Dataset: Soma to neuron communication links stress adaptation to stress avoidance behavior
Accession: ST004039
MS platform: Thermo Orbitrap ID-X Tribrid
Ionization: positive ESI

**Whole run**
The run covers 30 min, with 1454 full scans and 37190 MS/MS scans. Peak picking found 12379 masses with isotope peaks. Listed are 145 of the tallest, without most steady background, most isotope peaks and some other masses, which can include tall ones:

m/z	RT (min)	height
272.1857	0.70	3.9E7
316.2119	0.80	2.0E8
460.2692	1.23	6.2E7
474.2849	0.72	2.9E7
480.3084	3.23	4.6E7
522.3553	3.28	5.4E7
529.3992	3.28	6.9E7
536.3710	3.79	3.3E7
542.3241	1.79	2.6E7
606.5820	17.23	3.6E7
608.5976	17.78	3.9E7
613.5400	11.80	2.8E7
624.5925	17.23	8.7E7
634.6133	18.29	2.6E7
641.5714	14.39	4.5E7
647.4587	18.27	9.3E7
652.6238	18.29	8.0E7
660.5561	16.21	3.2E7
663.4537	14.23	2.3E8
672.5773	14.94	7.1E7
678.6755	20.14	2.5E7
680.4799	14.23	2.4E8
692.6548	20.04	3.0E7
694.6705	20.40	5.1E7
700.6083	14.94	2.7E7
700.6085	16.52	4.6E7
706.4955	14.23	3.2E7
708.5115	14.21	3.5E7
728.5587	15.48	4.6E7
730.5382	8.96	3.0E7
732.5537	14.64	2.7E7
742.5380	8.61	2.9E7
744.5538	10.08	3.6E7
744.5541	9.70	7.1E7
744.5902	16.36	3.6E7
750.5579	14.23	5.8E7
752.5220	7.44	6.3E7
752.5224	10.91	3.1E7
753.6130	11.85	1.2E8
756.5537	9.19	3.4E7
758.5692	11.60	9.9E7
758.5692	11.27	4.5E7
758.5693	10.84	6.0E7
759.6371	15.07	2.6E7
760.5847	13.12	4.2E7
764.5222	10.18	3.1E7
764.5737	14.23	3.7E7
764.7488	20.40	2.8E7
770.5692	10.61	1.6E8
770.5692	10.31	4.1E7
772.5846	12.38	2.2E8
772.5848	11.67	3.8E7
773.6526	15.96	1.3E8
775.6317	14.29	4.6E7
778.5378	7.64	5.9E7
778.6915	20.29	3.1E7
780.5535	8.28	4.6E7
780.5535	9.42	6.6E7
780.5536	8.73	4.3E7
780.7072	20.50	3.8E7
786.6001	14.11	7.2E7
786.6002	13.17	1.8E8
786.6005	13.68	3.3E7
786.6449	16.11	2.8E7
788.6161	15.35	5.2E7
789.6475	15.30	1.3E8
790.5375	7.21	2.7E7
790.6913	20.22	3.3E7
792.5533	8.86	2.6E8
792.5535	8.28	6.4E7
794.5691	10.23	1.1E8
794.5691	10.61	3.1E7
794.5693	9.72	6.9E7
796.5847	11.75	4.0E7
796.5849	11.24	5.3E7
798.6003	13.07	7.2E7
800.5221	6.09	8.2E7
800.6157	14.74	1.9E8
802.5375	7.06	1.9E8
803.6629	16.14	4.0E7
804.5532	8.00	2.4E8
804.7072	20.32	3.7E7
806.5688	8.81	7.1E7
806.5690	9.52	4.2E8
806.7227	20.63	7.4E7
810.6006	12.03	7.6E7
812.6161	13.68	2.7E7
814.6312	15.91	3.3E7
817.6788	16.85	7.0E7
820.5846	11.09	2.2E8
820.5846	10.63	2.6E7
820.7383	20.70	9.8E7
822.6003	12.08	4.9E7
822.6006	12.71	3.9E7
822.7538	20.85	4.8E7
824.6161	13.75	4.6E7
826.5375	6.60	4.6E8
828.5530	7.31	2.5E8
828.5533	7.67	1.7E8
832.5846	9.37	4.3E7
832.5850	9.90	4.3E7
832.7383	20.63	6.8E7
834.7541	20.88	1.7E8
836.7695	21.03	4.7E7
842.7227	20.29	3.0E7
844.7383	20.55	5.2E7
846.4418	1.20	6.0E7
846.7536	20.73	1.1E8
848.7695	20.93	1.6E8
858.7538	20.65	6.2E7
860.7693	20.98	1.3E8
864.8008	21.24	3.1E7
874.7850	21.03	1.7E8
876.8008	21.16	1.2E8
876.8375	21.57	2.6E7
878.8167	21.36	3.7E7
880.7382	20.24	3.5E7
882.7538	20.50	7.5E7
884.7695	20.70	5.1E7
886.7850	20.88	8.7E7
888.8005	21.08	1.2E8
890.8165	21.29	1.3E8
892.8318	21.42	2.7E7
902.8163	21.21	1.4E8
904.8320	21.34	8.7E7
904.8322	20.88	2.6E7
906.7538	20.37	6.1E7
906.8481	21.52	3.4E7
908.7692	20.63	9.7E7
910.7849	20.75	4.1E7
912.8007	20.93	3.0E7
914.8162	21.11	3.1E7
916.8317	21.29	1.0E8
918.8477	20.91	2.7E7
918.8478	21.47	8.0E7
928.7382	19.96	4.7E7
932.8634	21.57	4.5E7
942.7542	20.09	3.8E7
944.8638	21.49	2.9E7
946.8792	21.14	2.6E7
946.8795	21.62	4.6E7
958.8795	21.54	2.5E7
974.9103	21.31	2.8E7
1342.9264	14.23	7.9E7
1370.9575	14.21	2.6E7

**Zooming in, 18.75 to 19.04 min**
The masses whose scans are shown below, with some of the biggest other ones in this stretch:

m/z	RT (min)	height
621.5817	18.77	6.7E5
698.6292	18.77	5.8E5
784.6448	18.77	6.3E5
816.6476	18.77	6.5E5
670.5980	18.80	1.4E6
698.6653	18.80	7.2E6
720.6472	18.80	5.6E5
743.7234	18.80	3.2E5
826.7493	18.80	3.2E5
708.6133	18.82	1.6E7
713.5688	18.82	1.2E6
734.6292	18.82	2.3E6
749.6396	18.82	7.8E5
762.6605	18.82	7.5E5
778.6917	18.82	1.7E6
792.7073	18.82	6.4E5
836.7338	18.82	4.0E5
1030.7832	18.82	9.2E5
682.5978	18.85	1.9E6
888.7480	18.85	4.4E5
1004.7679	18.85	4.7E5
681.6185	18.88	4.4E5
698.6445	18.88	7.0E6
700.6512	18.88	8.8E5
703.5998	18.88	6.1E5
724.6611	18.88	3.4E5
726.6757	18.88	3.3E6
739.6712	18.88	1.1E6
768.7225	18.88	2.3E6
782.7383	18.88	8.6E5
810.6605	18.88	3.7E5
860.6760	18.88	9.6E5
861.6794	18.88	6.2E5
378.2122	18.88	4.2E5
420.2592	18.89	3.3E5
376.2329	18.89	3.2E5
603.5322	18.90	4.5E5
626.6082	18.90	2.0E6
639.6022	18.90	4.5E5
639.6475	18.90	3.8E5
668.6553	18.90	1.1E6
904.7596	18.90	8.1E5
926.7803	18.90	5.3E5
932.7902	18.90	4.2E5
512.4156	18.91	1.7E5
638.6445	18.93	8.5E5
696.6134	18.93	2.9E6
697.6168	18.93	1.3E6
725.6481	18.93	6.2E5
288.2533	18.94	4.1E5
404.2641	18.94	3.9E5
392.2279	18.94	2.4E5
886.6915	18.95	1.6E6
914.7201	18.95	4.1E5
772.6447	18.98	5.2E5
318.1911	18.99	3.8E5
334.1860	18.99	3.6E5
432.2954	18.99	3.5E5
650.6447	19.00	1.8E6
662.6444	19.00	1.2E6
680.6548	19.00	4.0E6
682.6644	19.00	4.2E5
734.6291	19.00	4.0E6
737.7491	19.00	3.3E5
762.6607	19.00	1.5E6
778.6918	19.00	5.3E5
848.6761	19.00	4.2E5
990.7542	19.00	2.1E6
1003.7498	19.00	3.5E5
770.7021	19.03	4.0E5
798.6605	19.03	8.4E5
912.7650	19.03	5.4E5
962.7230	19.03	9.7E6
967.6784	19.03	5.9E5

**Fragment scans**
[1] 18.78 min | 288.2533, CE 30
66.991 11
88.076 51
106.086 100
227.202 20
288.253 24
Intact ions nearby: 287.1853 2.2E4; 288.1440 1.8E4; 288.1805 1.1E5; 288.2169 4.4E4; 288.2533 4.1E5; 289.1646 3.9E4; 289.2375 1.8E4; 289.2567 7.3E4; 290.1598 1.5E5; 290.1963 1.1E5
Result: Lauryl diethanolamide, CCCCCCCCCCCC(=O)N(CCO)CCO or a close isomer (C16H33NO3, [M+H]+). Likely class: Fatty Acyls.
Ranked candidates for C16H33NO3 [M+H]+:
  0.16 Lauryl diethanolamide, CCCCCCCCCCCC(=O)N(CCO)CCO
  0.84 something else
Peak assignments:
  88.076 C4H10NO+
  106.086 C4H12NO2+ (loss of C12H22O)
  288.253 C16H34NO3+ (precursor)

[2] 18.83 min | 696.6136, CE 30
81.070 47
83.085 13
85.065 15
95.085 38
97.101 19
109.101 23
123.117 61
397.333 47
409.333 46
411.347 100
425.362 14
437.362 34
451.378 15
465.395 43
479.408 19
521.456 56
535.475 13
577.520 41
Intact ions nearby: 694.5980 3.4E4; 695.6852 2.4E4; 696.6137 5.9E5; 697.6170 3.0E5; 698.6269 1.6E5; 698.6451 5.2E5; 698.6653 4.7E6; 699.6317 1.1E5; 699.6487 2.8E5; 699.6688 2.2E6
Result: Composition C42H82NO6+; not identified further. Likely class: Glycerolipids.
Peak assignments:
  81.070 C6H9+
  83.085 C6H11+
  85.065 C5H9O+
  95.085 C7H11+
  97.101 C7H13+
  109.101 C8H13+
  123.117 C9H15+
  411.347 C25H47O4+
  425.362 C26H49O4+
  437.362 C27H49O4+
  451.378 C28H51O4+
  479.408 C30H55O4+
  521.456 C33H61O4+ (loss of C9H21NO2)
  577.520 C40H67NO+•

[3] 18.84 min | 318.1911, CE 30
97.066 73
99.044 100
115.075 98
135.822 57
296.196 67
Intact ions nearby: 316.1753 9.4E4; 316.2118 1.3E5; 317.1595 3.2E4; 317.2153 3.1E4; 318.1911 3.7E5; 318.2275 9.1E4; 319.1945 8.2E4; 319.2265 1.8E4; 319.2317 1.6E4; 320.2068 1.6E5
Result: Composition C15H28NO6+; not identified further. This scan alone may not settle the call.
Peak assignments:
  97.066 C6H9O+
  99.044 C5H7O2+
  115.075 C6H11O2+

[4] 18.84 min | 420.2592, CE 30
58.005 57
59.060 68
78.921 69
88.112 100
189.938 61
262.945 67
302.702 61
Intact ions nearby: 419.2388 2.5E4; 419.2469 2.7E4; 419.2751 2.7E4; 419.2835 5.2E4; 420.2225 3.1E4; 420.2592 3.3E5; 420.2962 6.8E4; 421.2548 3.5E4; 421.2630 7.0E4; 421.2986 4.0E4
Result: Tentative composition C20H38NO8+. This ion alone may not settle the call. Much of the strong signal is not assigned to this ion.

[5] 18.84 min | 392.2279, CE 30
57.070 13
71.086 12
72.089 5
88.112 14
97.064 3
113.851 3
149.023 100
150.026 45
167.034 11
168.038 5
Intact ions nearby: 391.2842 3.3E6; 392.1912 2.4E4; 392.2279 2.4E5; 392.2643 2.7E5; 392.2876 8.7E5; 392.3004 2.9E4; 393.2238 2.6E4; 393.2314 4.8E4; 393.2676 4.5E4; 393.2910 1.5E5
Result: Tentative composition C18H34NO8+. This ion alone may not settle the call. The spectrum may be mixed.
Peak assignments:
  57.070 C4H9+
  71.086 C5H11+
  88.112 C5H14N+
  149.023 C8H5O3+
  167.034 C8H7O4+

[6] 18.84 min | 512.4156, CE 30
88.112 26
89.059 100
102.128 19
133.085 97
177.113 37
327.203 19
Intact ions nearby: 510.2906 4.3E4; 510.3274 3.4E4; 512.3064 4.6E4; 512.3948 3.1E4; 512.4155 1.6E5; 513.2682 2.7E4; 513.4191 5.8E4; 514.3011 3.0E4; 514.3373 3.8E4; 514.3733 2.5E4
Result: Composition C26H58NO8+; not identified further. Likely class: Organooxygen compounds.
Peak assignments:
  89.059 C4H9O2+
  133.085 C6H13O3+
  177.113 C8H17O4+

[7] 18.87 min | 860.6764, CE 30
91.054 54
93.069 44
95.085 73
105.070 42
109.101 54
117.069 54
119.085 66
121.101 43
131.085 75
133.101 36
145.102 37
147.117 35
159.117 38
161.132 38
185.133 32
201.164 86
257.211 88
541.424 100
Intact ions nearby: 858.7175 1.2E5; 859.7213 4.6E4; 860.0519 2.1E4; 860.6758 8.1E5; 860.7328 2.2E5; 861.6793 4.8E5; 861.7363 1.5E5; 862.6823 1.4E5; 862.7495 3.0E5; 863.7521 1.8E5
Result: Likely formula C55H86O6 ([M+NH4]+, ion C55H90NO6+). Likely class: Glycerolipids.
Peak assignments:
  91.054 C7H7+
  93.069 C7H9+
  95.085 C7H11+
  105.070 C8H9+
  109.101 C8H13+
  117.069 C9H9+
  119.085 C9H11+
  121.101 C9H13+
  131.085 C10H11+
  133.101 C10H13+
  145.102 C11H13+
  147.117 C11H15+
  159.117 C12H15+
  161.132 C12H17+
  201.164 C15H21+
  257.211 C15H29O3+
  541.424 C35H57O4+

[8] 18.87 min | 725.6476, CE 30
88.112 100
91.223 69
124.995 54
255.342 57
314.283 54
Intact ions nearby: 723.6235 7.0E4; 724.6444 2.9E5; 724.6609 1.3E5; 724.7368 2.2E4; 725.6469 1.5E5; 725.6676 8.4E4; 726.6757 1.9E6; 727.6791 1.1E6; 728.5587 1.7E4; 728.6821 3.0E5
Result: Tentative composition C44H86NO6+. The selected precursor is its M+1 isotope peak.

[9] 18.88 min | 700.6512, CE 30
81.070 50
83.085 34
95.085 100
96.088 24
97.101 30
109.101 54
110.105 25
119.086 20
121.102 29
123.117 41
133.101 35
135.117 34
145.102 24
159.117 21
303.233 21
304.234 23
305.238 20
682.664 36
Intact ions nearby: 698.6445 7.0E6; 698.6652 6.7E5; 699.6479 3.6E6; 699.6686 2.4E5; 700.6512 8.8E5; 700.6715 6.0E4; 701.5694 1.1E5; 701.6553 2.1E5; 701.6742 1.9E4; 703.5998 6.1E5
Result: Small ions: 135.117 C10H15+, 133.101 C10H13+, 123.117 C9H15+, 119.086 C9H11+, 109.101 C8H13+, 97.101 C7H13+, 95.085 C7H11+, 83.085 C6H11+, 81.070 C6H9+.

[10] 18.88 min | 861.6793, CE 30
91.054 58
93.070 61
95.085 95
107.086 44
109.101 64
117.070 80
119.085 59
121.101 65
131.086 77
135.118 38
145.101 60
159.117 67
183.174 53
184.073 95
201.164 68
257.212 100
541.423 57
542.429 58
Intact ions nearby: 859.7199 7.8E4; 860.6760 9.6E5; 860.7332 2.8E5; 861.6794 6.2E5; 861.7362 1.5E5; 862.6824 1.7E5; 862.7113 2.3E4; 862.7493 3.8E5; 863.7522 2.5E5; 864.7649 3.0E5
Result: Small ions: 159.117 C12H15+, 145.101 C11H13+, 121.101 C9H13+, 119.085 C9H11+, 117.070 C9H9+, 109.101 C8H13+, 107.086 C8H11+, 95.085 C7H11+, 91.054 C7H7+. Often a marker: 91.054 (benzyl or tropylium); isomers are possible.

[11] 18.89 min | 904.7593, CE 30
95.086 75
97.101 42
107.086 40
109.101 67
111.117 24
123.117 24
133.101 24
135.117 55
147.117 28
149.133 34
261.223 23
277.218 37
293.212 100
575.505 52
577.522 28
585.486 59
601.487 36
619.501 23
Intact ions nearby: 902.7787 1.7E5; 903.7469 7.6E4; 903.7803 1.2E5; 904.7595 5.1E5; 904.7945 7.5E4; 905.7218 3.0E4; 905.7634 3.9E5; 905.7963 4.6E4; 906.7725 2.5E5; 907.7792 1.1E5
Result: Tentative composition C55H102NO8+. The call may need more than this one scan.
Peak assignments:
  95.086 C7H11+
  97.101 C7H13+
  107.086 C8H11+
  109.101 C8H13+
  111.117 C8H15+
  123.117 C9H15+
  133.101 C10H13+
  135.117 C10H15+
  147.117 C11H15+
  149.133 C11H17+
  585.486 C38H65O4+

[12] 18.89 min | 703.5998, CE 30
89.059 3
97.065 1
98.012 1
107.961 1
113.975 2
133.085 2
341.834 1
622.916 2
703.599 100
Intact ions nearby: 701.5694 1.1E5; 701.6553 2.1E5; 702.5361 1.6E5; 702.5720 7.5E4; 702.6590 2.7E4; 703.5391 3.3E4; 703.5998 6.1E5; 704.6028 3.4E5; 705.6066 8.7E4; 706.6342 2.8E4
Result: Tentative composition C43H84KO4+. This ion alone may not settle the call.
Peak assignments:
  97.065 C6H9O+
  703.599 C43H84KO4+ (precursor)

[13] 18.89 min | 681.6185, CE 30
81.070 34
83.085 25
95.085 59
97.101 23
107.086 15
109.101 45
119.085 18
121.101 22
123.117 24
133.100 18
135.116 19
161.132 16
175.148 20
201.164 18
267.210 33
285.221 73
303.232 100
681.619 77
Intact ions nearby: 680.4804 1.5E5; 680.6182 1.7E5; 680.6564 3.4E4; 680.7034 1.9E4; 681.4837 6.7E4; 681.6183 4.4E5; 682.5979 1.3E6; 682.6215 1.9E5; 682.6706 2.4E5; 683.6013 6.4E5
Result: Formula only (level 4): C46H80O3, [M+H]+.
Peak assignments:
  81.070 C6H9+
  83.085 C6H11+
  95.085 C7H11+
  97.101 C7H13+
  107.086 C8H11+
  109.101 C8H13+
  119.085 C9H11+
  121.101 C9H13+
  123.117 C9H15+
  133.100 C10H13+
  135.116 C10H15+
  161.132 C12H17+
  175.148 C13H19+
  201.164 C15H21+
  267.210 C20H27+
  285.221 C20H29O+
  303.232 C20H31O2+
  681.619 C46H81O3+ (precursor)

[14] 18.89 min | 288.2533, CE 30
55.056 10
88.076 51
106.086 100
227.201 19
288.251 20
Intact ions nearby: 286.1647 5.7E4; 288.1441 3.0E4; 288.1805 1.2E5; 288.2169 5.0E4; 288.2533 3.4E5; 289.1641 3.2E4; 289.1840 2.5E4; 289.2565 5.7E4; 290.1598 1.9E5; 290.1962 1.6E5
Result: Lauryl diethanolamide, CCCCCCCCCCCC(=O)N(CCO)CCO or a close isomer (C16H33NO3, [M+H]+). Likely class: Fatty Acyls.
Ranked candidates for C16H33NO3 [M+H]+:
  0.16 Lauryl diethanolamide, CCCCCCCCCCCC(=O)N(CCO)CCO
  0.84 something else
Peak assignments:
  88.076 C4H10NO+
  106.086 C4H12NO2+ (loss of C12H22O)
  288.251 C16H34NO3+ (precursor)

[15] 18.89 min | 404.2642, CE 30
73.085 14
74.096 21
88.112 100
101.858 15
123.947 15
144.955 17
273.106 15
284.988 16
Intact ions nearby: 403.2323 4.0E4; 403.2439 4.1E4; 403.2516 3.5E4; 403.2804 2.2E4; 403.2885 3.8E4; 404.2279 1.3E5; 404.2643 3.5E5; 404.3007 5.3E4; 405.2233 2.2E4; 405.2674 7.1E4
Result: Tentative composition C20H38NO7+. This scan alone may not settle the call.
Peak assignments:
  74.096 C4H12N+
  88.112 C5H14N+

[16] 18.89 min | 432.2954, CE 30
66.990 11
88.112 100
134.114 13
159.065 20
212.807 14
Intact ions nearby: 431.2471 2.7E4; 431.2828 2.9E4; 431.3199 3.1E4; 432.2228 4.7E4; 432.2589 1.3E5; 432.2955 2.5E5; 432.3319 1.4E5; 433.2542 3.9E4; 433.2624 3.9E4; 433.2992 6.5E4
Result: Tentative composition C22H42NO7+. This scan alone may not settle the call. The spectrum may be mixed.
Peak assignments:
  88.112 C5H14N+
  159.065 C7H11O4+

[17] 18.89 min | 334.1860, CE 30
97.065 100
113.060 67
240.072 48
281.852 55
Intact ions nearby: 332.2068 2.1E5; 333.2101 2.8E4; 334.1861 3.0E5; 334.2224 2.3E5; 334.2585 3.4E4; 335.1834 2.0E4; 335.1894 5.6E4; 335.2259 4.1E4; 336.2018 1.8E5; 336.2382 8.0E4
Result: Tentative composition C15H28NO7+. This scan alone may not settle the call.
Peak assignments:
  97.065 C6H9O+
  113.060 C6H9O2+

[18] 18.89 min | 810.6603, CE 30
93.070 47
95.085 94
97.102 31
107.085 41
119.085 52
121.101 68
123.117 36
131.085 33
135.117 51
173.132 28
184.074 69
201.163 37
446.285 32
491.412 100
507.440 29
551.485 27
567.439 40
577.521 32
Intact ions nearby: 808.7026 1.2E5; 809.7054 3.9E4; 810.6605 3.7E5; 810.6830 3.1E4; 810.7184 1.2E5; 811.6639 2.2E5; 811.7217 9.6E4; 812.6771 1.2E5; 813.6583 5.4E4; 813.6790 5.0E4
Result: Small ions: 173.132 C13H17+, 131.085 C10H11+, 121.101 C9H13+, 119.085 C9H11+, 107.085 C8H11+, 95.085 C7H11+, 93.070 C7H9+.

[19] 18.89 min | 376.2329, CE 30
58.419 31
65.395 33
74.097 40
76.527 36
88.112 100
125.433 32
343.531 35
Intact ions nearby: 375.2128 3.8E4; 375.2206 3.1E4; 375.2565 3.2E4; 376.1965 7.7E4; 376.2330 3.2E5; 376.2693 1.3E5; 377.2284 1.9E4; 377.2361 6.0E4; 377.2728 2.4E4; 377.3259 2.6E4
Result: Tentative composition C18H34NO7+. This ion alone may not settle the call. Much of the strong signal is not assigned to this ion.

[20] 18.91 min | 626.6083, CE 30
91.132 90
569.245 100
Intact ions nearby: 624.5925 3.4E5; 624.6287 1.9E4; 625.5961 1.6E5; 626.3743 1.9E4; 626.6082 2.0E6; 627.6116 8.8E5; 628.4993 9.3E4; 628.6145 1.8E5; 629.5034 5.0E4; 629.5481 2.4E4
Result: Tentative composition C39H80NO4+. This scan alone may not settle the call. Much of the strong signal is not assigned to this ion.

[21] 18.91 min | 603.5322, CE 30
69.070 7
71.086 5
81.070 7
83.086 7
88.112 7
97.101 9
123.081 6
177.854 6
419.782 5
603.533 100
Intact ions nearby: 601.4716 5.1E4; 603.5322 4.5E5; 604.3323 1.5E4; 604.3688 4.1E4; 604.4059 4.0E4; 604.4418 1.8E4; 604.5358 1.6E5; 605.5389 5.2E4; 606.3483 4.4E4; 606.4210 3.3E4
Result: Tentative composition C37H72NaO4+. This ion alone may not settle the call.
Peak assignments:
  69.070 C5H9+
  71.086 C5H11+
  81.070 C6H9+
  83.086 C6H11+
  97.101 C7H13+
  123.081 C8H11O+
  603.533 C37H72NaO4+ (precursor)

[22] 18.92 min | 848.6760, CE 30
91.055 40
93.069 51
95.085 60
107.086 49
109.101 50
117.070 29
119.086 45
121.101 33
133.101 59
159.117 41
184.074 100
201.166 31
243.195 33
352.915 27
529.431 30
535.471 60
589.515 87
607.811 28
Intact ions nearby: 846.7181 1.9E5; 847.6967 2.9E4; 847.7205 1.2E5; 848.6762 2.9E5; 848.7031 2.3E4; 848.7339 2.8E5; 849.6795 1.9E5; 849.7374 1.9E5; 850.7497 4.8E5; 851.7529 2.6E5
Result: Small ions: 159.117 C12H15+, 133.101 C10H13+, 121.101 C9H13+, 119.086 C9H11+, 117.070 C9H9+, 109.101 C8H13+, 107.086 C8H11+, 95.085 C7H11+, 93.069 C7H9+. The spectrum may be mixed.

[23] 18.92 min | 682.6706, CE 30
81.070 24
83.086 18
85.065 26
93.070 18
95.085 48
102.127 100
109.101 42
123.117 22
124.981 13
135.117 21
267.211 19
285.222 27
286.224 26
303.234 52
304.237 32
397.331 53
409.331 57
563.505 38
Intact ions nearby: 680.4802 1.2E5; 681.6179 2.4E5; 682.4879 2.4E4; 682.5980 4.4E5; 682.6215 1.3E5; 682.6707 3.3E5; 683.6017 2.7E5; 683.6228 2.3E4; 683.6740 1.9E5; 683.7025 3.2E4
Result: Tentative composition C43H88NO4+. The spectrum may be mixed.

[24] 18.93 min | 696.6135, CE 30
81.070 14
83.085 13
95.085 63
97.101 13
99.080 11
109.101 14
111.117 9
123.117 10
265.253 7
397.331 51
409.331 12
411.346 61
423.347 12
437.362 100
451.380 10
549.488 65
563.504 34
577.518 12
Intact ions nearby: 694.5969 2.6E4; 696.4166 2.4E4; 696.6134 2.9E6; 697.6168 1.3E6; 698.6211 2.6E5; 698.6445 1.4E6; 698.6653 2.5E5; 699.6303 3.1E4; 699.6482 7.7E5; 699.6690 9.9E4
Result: Lipid: TG 39:1 (C42H78O6, [M+NH4]+). Sum composition; the individual chains are not resolved.
Peak assignments:
  81.070 C6H9+
  83.085 C6H11+
  95.085 C7H11+
  97.101 C7H13+
  99.080 C6H11O+
  109.101 C8H13+
  111.117 C8H15+
  123.117 C9H15+
  265.253 C18H33O+
  397.331 C24H45O4+
  409.331 C25H45O4+
  411.346 C25H47O4+
  423.347 C26H47O4+
  437.362 C27H49O4+
  549.488 C35H65O4+ (loss of C7H17NO2)
  563.504 C36H67O4+ (loss of C6H15NO2)
  577.518 C37H69O4+ (loss of C5H13NO2)

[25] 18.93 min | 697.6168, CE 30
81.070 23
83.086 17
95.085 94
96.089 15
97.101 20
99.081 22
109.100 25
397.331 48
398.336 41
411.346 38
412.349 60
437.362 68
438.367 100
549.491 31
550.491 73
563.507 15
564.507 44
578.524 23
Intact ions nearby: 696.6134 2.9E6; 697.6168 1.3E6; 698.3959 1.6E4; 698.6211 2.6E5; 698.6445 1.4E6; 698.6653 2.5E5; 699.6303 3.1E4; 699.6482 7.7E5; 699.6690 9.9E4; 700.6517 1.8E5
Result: Tentative composition C42H82NO6+. The selected precursor is its M+1 isotope peak.

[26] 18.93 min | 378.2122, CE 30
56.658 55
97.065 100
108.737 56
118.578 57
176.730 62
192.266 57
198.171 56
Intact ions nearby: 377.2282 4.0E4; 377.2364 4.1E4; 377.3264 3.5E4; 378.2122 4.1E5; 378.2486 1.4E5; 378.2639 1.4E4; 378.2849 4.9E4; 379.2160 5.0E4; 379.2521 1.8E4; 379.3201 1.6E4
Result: Tentative composition C17H32NO8+. This scan alone may not settle the call. Much of the strong signal is not assigned to this ion.

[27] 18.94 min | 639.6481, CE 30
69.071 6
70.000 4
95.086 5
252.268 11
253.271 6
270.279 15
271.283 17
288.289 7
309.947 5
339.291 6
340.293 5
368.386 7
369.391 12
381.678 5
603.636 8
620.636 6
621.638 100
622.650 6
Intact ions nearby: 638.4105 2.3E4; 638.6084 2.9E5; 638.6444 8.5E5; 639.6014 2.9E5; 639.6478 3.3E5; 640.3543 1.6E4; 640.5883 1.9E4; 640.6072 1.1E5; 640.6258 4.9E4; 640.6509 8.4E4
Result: Composition C41H84NO3+; not identified further. The selected precursor is its M+1 isotope peak.

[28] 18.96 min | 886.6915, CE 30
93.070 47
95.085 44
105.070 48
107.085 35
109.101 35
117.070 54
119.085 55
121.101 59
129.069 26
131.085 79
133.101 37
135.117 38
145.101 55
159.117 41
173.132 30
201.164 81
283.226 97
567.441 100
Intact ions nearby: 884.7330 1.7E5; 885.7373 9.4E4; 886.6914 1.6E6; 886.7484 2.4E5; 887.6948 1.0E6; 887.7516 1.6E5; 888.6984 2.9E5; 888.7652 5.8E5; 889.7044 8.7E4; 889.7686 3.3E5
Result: [M+NH4]+ of TG 54:11, C57H88O6 (rule-based lipid annotation).
Peak assignments:
  93.070 C7H9+
  95.085 C7H11+
  105.070 C8H9+
  107.085 C8H11+
  109.101 C8H13+
  117.070 C9H9+
  119.085 C9H11+
  121.101 C9H13+
  129.069 C10H9+
  131.085 C10H11+
  133.101 C10H13+
  135.117 C10H15+
  145.101 C11H13+
  159.117 C12H15+
  173.132 C13H17+
  201.164 C15H21+
  283.226 C17H31O3+
  567.441 C37H59O4+

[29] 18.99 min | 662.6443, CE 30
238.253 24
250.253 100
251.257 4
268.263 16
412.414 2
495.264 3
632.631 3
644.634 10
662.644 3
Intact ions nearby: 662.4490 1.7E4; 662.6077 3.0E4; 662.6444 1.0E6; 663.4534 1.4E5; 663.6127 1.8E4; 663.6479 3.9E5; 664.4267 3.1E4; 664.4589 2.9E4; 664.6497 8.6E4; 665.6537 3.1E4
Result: Composition C43H84NO3+; not identified further. Likely class: Sphingolipids.
Peak assignments:
  238.253 C16H32N+
  250.253 C17H32N+
  268.263 C17H34NO+
  644.634 C43H82NO2+ (loss of H2O)
  662.644 C43H84NO3+ (precursor)

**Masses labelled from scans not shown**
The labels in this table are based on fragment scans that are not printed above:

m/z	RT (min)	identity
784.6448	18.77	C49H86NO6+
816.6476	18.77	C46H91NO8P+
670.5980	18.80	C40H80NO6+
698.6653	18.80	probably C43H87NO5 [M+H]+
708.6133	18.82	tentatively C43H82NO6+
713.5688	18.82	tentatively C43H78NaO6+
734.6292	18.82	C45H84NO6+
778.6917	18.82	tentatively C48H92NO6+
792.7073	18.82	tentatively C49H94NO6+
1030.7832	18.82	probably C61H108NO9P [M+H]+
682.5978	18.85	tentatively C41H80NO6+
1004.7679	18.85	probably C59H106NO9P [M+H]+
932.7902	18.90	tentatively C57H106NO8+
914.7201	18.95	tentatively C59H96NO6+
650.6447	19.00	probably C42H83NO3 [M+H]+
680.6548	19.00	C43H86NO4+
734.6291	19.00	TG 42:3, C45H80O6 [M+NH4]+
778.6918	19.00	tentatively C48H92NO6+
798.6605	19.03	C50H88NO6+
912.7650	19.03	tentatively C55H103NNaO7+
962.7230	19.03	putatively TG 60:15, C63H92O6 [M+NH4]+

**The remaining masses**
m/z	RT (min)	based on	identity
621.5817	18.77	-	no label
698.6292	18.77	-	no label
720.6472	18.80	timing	probably [M+Na]+ of the molecule that gives 698.6653 (C43H87NO5)
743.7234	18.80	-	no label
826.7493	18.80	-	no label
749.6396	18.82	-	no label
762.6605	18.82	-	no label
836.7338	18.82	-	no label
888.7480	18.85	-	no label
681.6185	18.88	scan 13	probably C46H80O3 [M+H]+
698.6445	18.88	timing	probably [M+NH4]+ of the molecule that gives 681.6185 (C46H80O3)
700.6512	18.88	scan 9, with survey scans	probably an isotope peak of 698.6445
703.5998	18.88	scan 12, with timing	tentatively C43H84KO4+, though it may just be [M+Na]+ of the molecule that gives 681.6185 (C46H80O3)
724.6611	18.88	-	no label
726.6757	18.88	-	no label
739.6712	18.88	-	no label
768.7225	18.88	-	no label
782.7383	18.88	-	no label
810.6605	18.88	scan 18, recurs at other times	no label (perhaps background, or a peak's tail)
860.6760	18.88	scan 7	probably C55H86O6 [M+NH4]+
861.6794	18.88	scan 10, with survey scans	probably an isotope peak of 860.6760
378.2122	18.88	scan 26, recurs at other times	tentatively C17H32NO8+ (the spectrum may be mixed) (perhaps background, or a peak's tail)
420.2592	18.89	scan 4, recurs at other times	tentatively C20H38NO8+ (the spectrum may be mixed) (perhaps background, or a peak's tail)
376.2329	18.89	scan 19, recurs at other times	tentatively C18H34NO7+ (the spectrum may be mixed) (perhaps background, or a peak's tail)
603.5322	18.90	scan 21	tentatively C37H72NaO4+
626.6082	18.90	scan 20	tentatively C39H80NO4+ (the spectrum may be mixed)
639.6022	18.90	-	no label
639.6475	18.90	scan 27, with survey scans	probably an isotope peak of 638.6445
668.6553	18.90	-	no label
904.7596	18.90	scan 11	tentatively C55H102NO8+
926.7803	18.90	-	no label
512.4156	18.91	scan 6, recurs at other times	C26H58NO8+ (perhaps background, or a peak's tail)
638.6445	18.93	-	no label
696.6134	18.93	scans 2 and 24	TG 39:1, C42H78O6 [M+NH4]+
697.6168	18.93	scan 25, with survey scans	probably an isotope peak of 696.6134
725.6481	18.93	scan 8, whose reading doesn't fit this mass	no label
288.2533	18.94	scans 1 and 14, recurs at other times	Lauryl diethanolamide or an isomer, C16H33NO3 [M+H]+, usually a lab contaminant (perhaps background, or a peak's tail)
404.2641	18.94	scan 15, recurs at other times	tentatively C20H38NO7+ (perhaps background, or a peak's tail)
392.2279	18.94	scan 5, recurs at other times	tentatively C18H34NO8+ (the spectrum may be mixed) (perhaps background, or a peak's tail)
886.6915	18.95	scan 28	TG 54:11, C57H88O6 [M+NH4]+
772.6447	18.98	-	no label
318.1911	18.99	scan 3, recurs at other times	probably C15H28NO6+ (perhaps background, or a peak's tail)
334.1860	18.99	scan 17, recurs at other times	tentatively C15H28NO7+ (perhaps background, or a peak's tail)
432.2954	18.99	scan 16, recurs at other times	tentatively C22H42NO7+ (the spectrum may be mixed) (perhaps background, or a peak's tail)
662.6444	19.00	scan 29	C43H84NO3+
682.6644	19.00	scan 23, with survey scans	probably an isotope peak of 680.6548, and not the ion that its scan alone suggests
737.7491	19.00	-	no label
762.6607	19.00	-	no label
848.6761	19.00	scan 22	no label
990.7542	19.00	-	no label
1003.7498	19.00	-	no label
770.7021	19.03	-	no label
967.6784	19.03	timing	probably [M+Na]+ of the molecule that gives 962.7230 (putatively TG 60:15)

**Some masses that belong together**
- At 18.80 min, 2 masses probably come from one molecule, C43H87NO5: 698.6653 [M+H]+ and 720.6472 [M+Na]+.
- At 18.88 min, 2 masses probably come from one molecule, C46H80O3: 681.6185 [M+H]+ and 698.6445 [M+NH4]+.
- At 19.03 min, 2 masses probably come from one molecule, putatively TG 60:15 (C63H92O6): 962.7230 [M+NH4]+ and 967.6784 [M+Na]+.